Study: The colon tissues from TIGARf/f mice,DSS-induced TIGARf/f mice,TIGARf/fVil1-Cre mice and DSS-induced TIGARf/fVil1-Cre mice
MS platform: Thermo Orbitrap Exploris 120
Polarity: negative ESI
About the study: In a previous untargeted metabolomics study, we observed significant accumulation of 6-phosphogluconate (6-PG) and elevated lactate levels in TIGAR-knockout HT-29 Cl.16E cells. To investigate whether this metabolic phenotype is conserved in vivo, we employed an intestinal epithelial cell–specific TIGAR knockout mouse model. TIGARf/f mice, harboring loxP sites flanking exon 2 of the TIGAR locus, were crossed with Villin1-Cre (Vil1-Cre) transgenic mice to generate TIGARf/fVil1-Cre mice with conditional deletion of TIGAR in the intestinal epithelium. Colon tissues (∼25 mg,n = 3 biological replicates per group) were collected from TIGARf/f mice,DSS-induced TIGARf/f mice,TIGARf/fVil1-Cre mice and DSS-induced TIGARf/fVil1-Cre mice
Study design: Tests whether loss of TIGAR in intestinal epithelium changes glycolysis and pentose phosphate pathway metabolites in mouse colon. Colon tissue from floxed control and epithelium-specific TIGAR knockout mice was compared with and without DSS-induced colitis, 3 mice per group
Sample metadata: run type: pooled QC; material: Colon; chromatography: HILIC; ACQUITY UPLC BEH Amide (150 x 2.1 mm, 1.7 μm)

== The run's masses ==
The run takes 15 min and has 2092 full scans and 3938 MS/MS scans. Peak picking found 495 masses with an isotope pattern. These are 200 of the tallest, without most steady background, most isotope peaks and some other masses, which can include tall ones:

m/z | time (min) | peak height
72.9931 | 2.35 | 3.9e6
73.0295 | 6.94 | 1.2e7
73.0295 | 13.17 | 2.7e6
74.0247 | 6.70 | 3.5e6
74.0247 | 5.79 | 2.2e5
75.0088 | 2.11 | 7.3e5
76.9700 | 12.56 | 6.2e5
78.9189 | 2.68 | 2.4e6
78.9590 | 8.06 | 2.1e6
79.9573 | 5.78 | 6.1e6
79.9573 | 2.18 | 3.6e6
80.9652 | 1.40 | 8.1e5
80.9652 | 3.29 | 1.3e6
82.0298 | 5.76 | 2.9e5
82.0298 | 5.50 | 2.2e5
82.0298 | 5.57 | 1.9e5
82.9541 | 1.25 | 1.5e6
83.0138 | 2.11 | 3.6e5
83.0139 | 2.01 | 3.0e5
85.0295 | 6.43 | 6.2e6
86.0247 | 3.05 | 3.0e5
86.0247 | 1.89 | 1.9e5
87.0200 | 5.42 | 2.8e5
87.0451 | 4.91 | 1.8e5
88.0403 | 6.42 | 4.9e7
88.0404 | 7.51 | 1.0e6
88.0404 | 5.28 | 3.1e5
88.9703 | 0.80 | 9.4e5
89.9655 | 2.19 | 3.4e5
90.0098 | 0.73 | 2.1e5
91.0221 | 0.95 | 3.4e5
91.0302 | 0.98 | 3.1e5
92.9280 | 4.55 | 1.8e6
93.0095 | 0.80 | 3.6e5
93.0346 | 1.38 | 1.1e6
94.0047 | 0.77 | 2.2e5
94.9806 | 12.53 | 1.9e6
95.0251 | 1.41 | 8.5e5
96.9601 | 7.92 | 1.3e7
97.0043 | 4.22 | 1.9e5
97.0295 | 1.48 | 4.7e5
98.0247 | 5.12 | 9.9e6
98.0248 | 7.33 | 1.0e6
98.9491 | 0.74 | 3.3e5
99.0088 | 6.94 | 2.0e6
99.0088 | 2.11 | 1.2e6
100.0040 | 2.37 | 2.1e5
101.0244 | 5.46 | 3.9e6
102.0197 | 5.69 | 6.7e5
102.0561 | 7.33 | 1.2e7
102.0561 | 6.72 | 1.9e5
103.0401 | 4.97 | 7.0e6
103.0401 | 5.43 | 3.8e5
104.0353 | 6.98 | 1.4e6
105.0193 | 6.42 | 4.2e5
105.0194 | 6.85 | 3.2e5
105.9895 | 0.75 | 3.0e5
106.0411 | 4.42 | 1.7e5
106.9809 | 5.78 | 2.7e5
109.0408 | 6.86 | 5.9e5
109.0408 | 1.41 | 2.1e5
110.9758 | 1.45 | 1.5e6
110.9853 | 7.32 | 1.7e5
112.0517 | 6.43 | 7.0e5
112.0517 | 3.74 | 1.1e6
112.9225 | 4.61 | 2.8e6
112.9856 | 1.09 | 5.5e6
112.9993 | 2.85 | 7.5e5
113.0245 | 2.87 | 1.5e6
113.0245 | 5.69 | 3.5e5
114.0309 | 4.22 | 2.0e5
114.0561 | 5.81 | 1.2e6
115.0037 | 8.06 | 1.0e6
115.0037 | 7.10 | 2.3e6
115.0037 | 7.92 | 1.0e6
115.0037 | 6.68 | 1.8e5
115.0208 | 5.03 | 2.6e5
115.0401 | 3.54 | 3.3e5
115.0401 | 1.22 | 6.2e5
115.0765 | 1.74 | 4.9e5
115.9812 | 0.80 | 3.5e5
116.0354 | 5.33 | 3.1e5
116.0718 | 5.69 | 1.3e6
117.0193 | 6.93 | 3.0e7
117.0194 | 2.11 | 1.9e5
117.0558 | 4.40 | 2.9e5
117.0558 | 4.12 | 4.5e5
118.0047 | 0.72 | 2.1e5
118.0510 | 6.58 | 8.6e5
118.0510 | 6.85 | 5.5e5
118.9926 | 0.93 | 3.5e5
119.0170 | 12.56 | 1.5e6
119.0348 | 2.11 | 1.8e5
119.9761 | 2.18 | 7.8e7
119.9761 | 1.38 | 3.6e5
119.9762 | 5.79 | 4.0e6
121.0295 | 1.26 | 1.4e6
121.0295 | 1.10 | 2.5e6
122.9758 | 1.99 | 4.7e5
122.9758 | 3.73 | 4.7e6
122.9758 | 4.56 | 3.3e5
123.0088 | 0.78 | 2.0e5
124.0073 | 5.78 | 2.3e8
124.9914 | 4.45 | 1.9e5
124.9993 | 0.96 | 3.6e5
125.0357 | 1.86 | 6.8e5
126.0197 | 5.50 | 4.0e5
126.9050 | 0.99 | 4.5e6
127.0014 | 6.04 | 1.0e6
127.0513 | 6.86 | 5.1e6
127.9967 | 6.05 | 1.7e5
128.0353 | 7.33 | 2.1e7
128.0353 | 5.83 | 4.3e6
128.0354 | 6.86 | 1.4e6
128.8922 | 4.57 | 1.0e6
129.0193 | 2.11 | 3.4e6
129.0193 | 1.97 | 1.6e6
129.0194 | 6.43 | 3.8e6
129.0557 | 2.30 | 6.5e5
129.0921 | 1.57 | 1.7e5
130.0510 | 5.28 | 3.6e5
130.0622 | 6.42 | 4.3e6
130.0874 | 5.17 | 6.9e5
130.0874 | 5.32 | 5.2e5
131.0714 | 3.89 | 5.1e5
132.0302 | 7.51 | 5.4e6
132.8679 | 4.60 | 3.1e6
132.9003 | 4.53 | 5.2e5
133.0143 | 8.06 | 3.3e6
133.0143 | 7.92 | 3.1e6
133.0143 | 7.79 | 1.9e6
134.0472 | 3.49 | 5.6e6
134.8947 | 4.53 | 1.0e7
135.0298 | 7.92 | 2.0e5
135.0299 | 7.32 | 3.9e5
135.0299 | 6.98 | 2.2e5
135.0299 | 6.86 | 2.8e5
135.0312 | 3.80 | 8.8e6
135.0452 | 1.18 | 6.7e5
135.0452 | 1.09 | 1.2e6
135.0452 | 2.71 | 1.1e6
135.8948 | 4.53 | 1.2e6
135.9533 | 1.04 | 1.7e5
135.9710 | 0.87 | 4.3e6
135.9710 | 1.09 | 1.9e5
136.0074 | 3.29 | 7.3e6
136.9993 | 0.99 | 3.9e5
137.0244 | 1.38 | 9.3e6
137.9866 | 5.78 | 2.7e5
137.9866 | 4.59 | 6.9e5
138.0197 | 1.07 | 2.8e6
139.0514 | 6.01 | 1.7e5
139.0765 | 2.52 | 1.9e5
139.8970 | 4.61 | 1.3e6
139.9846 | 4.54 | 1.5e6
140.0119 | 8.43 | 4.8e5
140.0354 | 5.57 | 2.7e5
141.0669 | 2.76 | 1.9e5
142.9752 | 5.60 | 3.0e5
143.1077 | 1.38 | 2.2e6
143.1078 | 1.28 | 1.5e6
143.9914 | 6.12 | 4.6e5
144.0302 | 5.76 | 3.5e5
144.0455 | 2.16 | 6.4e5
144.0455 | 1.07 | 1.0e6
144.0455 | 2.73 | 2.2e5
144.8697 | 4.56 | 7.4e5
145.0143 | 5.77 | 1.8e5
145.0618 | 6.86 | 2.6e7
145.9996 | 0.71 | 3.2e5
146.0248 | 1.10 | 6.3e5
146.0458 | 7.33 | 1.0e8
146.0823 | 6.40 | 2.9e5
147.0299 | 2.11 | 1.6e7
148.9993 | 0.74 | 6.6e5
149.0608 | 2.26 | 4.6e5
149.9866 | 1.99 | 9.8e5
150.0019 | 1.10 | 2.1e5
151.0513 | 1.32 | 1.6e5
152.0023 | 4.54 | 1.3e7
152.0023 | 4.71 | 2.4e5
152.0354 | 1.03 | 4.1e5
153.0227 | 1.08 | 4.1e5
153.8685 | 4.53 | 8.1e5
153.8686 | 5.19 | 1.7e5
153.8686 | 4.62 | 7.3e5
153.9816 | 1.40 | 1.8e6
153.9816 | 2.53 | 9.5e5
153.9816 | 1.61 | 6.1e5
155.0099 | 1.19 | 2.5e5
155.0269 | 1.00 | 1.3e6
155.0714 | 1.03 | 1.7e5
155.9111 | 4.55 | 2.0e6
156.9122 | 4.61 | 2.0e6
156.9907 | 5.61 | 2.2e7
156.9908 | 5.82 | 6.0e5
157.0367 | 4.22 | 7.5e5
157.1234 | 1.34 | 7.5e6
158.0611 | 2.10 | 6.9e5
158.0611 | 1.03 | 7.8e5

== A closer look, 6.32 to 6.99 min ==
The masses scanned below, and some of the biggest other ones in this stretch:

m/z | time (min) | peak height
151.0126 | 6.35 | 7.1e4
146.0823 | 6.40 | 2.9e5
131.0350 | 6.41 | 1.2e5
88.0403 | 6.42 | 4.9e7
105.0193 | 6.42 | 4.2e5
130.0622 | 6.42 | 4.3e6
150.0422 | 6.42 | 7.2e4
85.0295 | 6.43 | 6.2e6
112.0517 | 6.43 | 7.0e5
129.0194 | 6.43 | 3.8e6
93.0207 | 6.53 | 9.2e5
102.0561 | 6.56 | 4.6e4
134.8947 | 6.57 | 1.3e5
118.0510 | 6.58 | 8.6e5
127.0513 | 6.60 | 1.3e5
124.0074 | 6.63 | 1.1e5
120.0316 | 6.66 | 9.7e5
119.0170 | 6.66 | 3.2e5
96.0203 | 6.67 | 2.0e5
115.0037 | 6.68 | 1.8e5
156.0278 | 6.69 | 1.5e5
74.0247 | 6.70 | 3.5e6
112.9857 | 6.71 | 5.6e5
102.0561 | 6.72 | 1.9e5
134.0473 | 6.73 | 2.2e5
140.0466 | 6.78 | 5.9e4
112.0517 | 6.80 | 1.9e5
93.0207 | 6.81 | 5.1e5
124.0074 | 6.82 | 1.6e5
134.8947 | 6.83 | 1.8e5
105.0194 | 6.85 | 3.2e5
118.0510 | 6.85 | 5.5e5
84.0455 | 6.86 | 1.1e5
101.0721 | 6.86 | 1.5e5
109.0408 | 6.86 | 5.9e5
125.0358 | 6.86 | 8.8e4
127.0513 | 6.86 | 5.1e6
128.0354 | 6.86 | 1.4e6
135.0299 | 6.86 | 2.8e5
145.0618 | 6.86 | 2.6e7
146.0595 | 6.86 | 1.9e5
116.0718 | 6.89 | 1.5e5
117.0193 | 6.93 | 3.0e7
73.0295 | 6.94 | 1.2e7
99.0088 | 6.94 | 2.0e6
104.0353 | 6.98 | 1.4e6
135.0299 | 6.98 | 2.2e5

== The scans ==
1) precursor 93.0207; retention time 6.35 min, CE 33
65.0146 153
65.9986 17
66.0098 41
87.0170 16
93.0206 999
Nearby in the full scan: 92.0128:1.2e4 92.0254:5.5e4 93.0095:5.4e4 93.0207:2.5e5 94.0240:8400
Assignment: Losses from the precursor: HCN to 66.0098. Likely formula C3H2N4 ([M-H]-, ion C3HN4-).

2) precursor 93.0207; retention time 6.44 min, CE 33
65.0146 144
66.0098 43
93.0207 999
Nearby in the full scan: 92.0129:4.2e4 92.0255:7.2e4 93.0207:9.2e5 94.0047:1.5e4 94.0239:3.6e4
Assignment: Losses from the precursor: HCN to 66.0098. Likely formula C3H2N4 ([M-H]-, ion C3HN4-).

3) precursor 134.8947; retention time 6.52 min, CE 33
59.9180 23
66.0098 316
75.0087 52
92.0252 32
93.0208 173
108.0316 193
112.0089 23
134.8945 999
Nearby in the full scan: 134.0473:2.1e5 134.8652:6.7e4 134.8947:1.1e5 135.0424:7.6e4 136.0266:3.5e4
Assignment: Formula: undetermined. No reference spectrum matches. The spectrum may be mixed.

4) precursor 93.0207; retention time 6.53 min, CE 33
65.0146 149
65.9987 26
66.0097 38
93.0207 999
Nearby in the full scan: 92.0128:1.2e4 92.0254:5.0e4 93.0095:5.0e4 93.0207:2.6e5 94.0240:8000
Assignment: Losses from the precursor: HCN to 66.0097. Likely formula C3H2N4 ([M-H]-, ion C3HN4-).

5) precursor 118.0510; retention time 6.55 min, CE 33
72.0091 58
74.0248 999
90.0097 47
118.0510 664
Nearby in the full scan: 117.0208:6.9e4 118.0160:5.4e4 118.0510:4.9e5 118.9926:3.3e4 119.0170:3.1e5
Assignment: Assigned ions: 74.0248 C2H4NO2-, 72.0091 C2H2NO2-. Likely threonine, CC(O)C(N)C(=O)O (C4H9NO3, [M-H]-). Estimated probability 0.80. Class: Carboxylic acids and derivatives.
Structure candidates for C4H9NO3 [M-H]-, most likely first: threonine, CC(O)C(N)C(=O)O (0.80); 1-amino-1,3-dihydroxybutan-2-one, CC(O)C(=O)C(N)O (0.04); other (0.16)

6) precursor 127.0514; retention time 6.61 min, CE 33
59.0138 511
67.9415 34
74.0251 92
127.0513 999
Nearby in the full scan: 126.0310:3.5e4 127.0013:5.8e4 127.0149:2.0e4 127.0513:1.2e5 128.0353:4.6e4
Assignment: Assigned product ions: 74.0251 C2H4NO2-, 59.0138 C2H3O2-. Likely formula C5H8N2O2 ([M-H]-, ion C5H7N2O2-). Estimated probability 0.89.

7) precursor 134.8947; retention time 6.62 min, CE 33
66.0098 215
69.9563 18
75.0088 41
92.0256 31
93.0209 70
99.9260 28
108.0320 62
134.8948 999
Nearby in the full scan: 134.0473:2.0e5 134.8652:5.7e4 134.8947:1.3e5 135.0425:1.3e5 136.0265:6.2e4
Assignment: Formula: undetermined. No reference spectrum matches. The spectrum may be mixed.

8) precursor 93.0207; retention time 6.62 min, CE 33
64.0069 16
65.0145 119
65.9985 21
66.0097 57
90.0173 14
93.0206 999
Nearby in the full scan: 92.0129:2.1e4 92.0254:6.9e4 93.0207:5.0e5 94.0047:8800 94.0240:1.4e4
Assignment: Losses from the precursor: HCN to 66.0097. Likely formula C3H2N4 ([M-H]-, ion C3HN4-).

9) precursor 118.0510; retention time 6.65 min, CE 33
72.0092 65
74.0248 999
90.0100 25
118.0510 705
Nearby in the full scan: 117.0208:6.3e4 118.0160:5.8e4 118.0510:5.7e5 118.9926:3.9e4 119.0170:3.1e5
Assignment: Assigned ions: 74.0248 C2H4NO2-, 72.0092 C2H2NO2-. Likely threonine, CC(O)C(N)C(=O)O (C4H9NO3, [M-H]-). Estimated probability 0.80. Class: Carboxylic acids and derivatives.
Structure candidates for C4H9NO3 [M-H]-, most likely first: threonine, CC(O)C(N)C(=O)O (0.80); 1-amino-1,3-dihydroxybutan-2-one, CC(O)C(=O)C(N)O (0.04); other (0.16)

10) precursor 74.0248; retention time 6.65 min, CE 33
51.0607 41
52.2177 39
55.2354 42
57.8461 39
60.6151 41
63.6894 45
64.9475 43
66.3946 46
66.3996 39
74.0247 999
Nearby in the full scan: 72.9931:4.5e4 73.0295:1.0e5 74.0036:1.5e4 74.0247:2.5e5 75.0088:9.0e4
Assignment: Tentative composition C2H4NO2-.

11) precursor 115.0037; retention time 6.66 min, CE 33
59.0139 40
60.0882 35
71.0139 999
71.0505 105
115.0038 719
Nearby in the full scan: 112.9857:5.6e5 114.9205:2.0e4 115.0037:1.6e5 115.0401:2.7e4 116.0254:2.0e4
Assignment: Ion formula C4H3O4-; adduct and structure open. Estimated probability 1.00.

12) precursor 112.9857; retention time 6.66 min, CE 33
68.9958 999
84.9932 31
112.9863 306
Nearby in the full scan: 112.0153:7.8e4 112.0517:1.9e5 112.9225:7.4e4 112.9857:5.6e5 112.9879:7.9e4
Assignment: Losses from the precursor: CO2 to 68.9958. [M-H]- of C2HF3O2; best candidate, uncertain: Trifluoroacetic acid, O=C(O)C(F)(F)F. Estimated probability 0.57. Class: Carboxylic acids and derivatives.
Structure candidates for C2HF3O2 [M-H]-, most likely first: Trifluoroacetic acid, O=C(O)C(F)(F)F (0.57); other (0.43)

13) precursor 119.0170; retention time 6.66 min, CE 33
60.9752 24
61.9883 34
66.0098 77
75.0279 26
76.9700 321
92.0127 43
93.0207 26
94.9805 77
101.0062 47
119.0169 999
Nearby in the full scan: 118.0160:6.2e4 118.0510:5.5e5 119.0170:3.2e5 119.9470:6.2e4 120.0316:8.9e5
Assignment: Reads as inorganic or metal-containing ion. Estimated probability 0.80.

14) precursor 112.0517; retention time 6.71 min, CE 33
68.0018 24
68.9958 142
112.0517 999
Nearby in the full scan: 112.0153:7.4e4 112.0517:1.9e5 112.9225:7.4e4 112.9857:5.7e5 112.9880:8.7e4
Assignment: Tentative composition C4H6N3O-.

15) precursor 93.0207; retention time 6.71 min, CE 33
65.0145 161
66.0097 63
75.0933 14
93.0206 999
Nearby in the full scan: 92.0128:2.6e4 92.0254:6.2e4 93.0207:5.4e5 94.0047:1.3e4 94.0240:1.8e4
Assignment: Losses from the precursor: HCN to 66.0097. Likely formula C3H2N4 ([M-H]-, ion C3HN4-).

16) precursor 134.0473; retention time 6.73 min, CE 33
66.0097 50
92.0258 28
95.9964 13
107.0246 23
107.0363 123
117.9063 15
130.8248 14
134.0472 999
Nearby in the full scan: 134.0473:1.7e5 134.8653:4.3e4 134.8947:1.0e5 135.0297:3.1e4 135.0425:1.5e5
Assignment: Assigned ions: 107.0363 C4H3N4-, 92.0258 C4H2N3-. Ion formula C5H4N5-; adduct and structure open. Estimated probability 1.00.

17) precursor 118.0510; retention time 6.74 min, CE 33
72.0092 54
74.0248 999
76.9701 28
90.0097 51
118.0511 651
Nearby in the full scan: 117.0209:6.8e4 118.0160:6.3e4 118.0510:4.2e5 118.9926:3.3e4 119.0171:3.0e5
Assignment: Fragment formulas: 74.0248 C2H4NO2-, 72.0092 C2H2NO2-. threonine, CC(O)C(N)C(=O)O; C4H9NO3, [M-H]-. No standard was run. Estimated probability 0.91.
Structure candidates for C4H9NO3 [M-H]-, most likely first: threonine, CC(O)C(N)C(=O)O (0.91); other (0.09)

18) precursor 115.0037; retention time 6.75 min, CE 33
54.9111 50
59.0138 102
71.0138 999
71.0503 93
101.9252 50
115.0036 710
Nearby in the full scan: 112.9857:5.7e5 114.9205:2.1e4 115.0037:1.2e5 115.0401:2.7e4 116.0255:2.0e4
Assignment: Fragments: 71.0138 C3H3O2-, 59.0138 C2H3O2-. Ion formula C4H3O4-; adduct and structure open. Estimated probability 1.00.

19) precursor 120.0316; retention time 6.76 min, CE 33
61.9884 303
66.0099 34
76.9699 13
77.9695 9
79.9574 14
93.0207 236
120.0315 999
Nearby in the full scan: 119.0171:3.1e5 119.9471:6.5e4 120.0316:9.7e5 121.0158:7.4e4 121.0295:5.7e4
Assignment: Losses from the precursor: HCN to 93.0207. Ion formula C4H2N5-; adduct and structure open.

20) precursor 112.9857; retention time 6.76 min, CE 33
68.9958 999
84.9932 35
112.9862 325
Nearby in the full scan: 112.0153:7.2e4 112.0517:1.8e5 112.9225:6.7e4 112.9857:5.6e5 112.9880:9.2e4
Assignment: Losses from the precursor: CO2 to 68.9958. [M-H]- of C2HF3O2; best candidate, uncertain: Trifluoroacetic acid, O=C(O)C(F)(F)F. Estimated probability 0.57. Class: Carboxylic acids and derivatives.
Structure candidates for C2HF3O2 [M-H]-, most likely first: Trifluoroacetic acid, O=C(O)C(F)(F)F (0.57); other (0.43)

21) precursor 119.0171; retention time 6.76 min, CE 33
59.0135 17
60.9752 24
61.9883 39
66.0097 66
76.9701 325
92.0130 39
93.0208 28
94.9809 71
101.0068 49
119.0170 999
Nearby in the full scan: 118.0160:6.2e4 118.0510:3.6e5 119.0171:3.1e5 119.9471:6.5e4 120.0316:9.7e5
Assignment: Reads as inorganic or metal-containing ion. A better scan would help confirm this. Estimated probability 0.78.

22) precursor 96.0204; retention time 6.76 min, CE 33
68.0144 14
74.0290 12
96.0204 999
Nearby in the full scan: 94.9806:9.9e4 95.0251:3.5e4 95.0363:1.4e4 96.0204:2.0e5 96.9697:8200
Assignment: Tentative composition C3H2N3O-. A better scan would help confirm this.

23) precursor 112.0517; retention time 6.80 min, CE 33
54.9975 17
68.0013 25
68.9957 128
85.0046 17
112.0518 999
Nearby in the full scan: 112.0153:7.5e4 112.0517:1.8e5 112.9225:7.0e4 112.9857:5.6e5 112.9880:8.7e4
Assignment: Likely formula C4H7N3O ([M-H]-, ion C4H6N3O-).

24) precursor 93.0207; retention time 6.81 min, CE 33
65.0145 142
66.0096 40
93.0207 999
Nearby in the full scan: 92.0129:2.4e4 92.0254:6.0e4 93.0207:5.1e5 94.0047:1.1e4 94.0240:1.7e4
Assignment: Losses from the precursor: HCN to 66.0096. Likely formula C3H2N4 ([M-H]-, ion C3HN4-).

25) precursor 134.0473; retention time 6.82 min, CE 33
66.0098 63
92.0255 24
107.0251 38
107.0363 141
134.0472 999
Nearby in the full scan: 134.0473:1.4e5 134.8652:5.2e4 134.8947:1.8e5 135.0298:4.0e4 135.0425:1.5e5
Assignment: Assigned ions: 107.0363 C4H3N4-, 92.0255 C4H2N3-. Ion formula C5H4N5-; adduct and structure open. Estimated probability 1.00.

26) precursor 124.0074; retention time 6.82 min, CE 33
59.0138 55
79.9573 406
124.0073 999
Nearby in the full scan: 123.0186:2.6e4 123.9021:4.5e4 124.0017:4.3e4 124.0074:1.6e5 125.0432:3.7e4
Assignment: Likely formula C2H7NO3S ([M-H]-, ion C2H6NO3S-). Estimated probability 0.99.
Structure candidates for C2H7NO3S [M-H]-, most likely first: Taurine, NCCS(=O)(=O)O (0.13); dimethylsulfamic acid, CN(C)S(=O)(=O)O (0.07); other (0.80)

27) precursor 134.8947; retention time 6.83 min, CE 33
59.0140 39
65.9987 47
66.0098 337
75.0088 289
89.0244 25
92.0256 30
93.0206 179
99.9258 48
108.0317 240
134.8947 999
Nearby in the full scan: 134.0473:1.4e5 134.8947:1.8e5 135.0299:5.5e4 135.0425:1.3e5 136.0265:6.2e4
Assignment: Formula: undetermined. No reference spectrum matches. The spectrum may be mixed.

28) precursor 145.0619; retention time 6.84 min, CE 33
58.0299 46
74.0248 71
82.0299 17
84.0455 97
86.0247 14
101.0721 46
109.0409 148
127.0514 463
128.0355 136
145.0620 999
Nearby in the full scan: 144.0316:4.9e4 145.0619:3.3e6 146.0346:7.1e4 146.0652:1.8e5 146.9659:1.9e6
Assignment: Assigned ions: 128.0355 C5H6NO3-, 127.0514 C5H7N2O2-, 109.0409 C5H5N2O-, 101.0721 C4H9N2O-, 84.0455 C4H6NO-, 74.0248 C2H4NO2-. Neutral formula C5H10N2O3 ([M-H]-); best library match Glutamine, SMILES NC(=O)CCC(N)C(=O)O. Could also be Ala-gly (CC(N)C(=O)NCC(=O)O).

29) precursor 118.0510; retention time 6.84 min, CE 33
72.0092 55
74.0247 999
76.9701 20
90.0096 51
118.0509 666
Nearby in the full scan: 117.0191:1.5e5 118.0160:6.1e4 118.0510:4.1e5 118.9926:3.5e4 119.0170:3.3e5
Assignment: Fragments: 74.0247 C2H4NO2-, 72.0092 C2H2NO2-. Likely threonine, CC(O)C(N)C(=O)O (C4H9NO3, [M-H]-). Estimated probability 0.80. Class: Carboxylic acids and derivatives.
Structure candidates for C4H9NO3 [M-H]-, most likely first: threonine, CC(O)C(N)C(=O)O (0.80); 1-amino-1,3-dihydroxybutan-2-one, CC(O)C(=O)C(N)O (0.04); other (0.16)

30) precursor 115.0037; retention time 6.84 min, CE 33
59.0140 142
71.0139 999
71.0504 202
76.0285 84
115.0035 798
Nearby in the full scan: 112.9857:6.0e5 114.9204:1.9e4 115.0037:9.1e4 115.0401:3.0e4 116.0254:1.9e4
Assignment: Ion formula C4H3O4-; adduct and structure open. Estimated probability 1.00.

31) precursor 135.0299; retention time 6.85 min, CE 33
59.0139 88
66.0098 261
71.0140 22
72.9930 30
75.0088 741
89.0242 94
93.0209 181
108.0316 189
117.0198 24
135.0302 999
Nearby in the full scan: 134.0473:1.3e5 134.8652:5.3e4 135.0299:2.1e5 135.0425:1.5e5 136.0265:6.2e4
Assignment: Assigned product ions: 89.0242 C3H5O3-, 75.0088 C2H3O3-, 72.9930 C2HO3-, 59.0139 C2H3O2-. Ion formula C4H7O5-; adduct and structure open. Estimated probability 0.97.

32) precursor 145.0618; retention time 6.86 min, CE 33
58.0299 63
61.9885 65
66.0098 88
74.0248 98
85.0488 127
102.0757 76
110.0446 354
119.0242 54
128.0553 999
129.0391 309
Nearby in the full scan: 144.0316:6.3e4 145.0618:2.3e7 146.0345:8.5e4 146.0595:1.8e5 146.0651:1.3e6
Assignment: Likely formula C5H10N2O3 ([M-H]-, ion C5H9N2O3-). Much of the strong signal is not assigned to this ion.

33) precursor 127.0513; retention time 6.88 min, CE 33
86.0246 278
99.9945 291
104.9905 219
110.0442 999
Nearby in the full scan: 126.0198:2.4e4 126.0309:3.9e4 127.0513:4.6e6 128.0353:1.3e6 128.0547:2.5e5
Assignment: Elutes with scan 28, and the two masses fit one molecule, C5H10N2O3, as [M-H]- there and [M-H-H2O]- here. That would make the ion C5H7N2O2-.

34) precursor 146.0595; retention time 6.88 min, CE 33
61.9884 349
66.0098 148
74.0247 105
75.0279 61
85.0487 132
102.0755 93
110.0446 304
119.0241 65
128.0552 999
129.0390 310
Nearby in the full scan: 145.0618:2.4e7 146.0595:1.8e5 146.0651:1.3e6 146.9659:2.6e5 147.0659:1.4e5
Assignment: Formula: undetermined. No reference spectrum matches. The spectrum may be mixed.

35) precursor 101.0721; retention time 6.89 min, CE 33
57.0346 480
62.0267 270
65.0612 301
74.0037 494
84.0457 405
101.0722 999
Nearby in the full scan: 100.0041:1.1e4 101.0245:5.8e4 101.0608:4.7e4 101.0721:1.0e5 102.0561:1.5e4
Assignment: Losses from the precursor: NH3 to 84.0457. Peaks explained: 84.0457 C4H6NO-, 57.0346 C3H5O-. Likely formula C4H10N2O ([M-H]-, ion C4H9N2O-). The spectrum may be mixed.

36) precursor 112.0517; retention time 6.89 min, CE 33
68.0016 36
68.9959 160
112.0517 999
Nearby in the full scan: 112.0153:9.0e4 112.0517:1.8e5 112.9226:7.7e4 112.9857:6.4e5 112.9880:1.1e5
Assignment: Tentative composition C4H6N3O-. A better scan would help confirm this.

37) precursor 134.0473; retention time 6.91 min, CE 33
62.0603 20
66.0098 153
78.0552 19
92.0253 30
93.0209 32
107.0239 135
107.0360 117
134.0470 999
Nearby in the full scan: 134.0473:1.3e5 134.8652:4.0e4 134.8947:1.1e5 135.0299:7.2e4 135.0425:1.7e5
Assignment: Assigned product ions: 107.0360 C4H3N4-, 92.0253 C4H2N3-. Ion formula C5H4N5-; adduct and structure open. Estimated probability 1.00.

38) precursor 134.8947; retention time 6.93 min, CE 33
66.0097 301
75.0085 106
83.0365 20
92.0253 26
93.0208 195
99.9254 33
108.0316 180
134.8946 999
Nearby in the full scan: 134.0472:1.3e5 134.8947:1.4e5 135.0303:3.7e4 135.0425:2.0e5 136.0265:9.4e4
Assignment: Formula: undetermined. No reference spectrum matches. The spectrum may be mixed.

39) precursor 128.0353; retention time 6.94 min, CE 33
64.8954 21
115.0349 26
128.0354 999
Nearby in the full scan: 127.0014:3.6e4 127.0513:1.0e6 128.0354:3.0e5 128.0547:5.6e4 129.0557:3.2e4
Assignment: Comes out with scan 28, which has this ion among its fragments, so it may be a piece formed before the scan. From this scan alone: Ion formula C5H6NO3-; adduct and structure open. A better scan would help confirm this.

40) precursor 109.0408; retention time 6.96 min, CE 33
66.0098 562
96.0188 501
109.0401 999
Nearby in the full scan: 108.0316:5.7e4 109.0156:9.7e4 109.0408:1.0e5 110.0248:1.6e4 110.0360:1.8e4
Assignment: Appears at about the same time as scan 28, whose fragments include this mass, so it may be a piece formed before the scan. From this scan alone: Tentative composition C5H5N2O-. Another ion of the same compound would help confirm this. The spectrum may be mixed.

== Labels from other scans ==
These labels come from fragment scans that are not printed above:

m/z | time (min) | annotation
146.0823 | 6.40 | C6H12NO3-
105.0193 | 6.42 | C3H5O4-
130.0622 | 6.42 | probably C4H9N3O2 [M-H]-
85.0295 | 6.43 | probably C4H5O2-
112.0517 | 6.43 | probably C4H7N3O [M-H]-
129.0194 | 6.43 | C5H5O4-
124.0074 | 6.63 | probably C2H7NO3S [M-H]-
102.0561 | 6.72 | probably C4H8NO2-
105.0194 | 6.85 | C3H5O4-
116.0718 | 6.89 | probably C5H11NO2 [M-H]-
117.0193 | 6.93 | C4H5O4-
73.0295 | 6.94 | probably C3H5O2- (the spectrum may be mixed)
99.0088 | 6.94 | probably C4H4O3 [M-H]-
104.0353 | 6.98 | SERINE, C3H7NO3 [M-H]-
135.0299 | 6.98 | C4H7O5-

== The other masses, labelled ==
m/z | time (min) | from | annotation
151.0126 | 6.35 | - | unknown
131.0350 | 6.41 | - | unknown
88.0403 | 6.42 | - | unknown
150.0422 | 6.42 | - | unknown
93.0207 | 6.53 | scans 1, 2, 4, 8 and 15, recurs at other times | probably C3H2N4 [M-H]- (perhaps background, or a peak's tail)
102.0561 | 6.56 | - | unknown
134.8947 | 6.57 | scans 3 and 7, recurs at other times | unknown (perhaps background, or a peak's tail)
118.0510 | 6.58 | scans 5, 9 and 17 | likely threonine, C4H9NO3 [M-H]-
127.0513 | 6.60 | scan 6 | probably C5H8N2O2 [M-H]-
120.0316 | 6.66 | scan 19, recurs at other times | probably C4H2N5- (perhaps background, or a peak's tail)
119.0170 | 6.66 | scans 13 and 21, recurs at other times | probably an inorganic or metal-containing ion (perhaps background, or a peak's tail)
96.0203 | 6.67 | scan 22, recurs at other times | tentatively C3H2N3O- (perhaps background, or a peak's tail)
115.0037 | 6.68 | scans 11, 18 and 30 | C4H3O4-
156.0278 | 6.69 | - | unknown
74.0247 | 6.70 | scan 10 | tentatively C2H4NO2-
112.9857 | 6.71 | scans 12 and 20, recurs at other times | tentatively Trifluoroacetic acid, C2HF3O2 [M-H]-, usually a lab contaminant (perhaps background, or a peak's tail)
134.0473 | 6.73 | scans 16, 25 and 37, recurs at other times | C5H4N5- (perhaps background, or a peak's tail)
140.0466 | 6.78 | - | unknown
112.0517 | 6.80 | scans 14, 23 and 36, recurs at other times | probably C4H7N3O [M-H]- (perhaps background, or a peak's tail)
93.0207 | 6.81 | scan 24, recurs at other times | probably C3H2N4 [M-H]- (perhaps background, or a peak's tail)
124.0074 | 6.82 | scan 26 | probably C2H7NO3S [M-H]-
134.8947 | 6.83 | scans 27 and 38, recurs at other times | unknown (perhaps background, or a peak's tail)
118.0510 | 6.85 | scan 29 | likely threonine, C4H9NO3 [M-H]-
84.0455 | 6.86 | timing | probably an in-source fragment of the molecule that gives 145.0618 (putatively Glutamine or an isomer)
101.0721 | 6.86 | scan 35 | probably C4H10N2O [M-H]- (the spectrum may be mixed)
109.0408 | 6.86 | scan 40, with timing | C5H5N2O-, probably an in-source fragment of the molecule that gives 145.0618 (putatively Glutamine or an isomer)
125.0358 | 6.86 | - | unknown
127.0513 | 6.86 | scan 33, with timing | probably [M-H-H2O]- of the molecule that gives 145.0618 (putatively Glutamine or an isomer)
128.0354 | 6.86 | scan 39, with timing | C5H6NO3-, probably an in-source fragment of the molecule that gives 145.0618 (putatively Glutamine or an isomer)
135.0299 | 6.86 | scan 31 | C4H7O5-
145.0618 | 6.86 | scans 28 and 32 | putatively Glutamine or an isomer, C5H10N2O3 [M-H]-
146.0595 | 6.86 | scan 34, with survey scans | probably an isotope peak of 145.0618

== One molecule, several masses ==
- At 6.86 min, 5 masses probably come from one molecule, putatively Glutamine or an isomer (C5H10N2O3): 145.0618 [M-H]-, 127.0513 [M-H-H2O]-, 84.0455 fragment, 109.0408 fragment and 128.0354 fragment.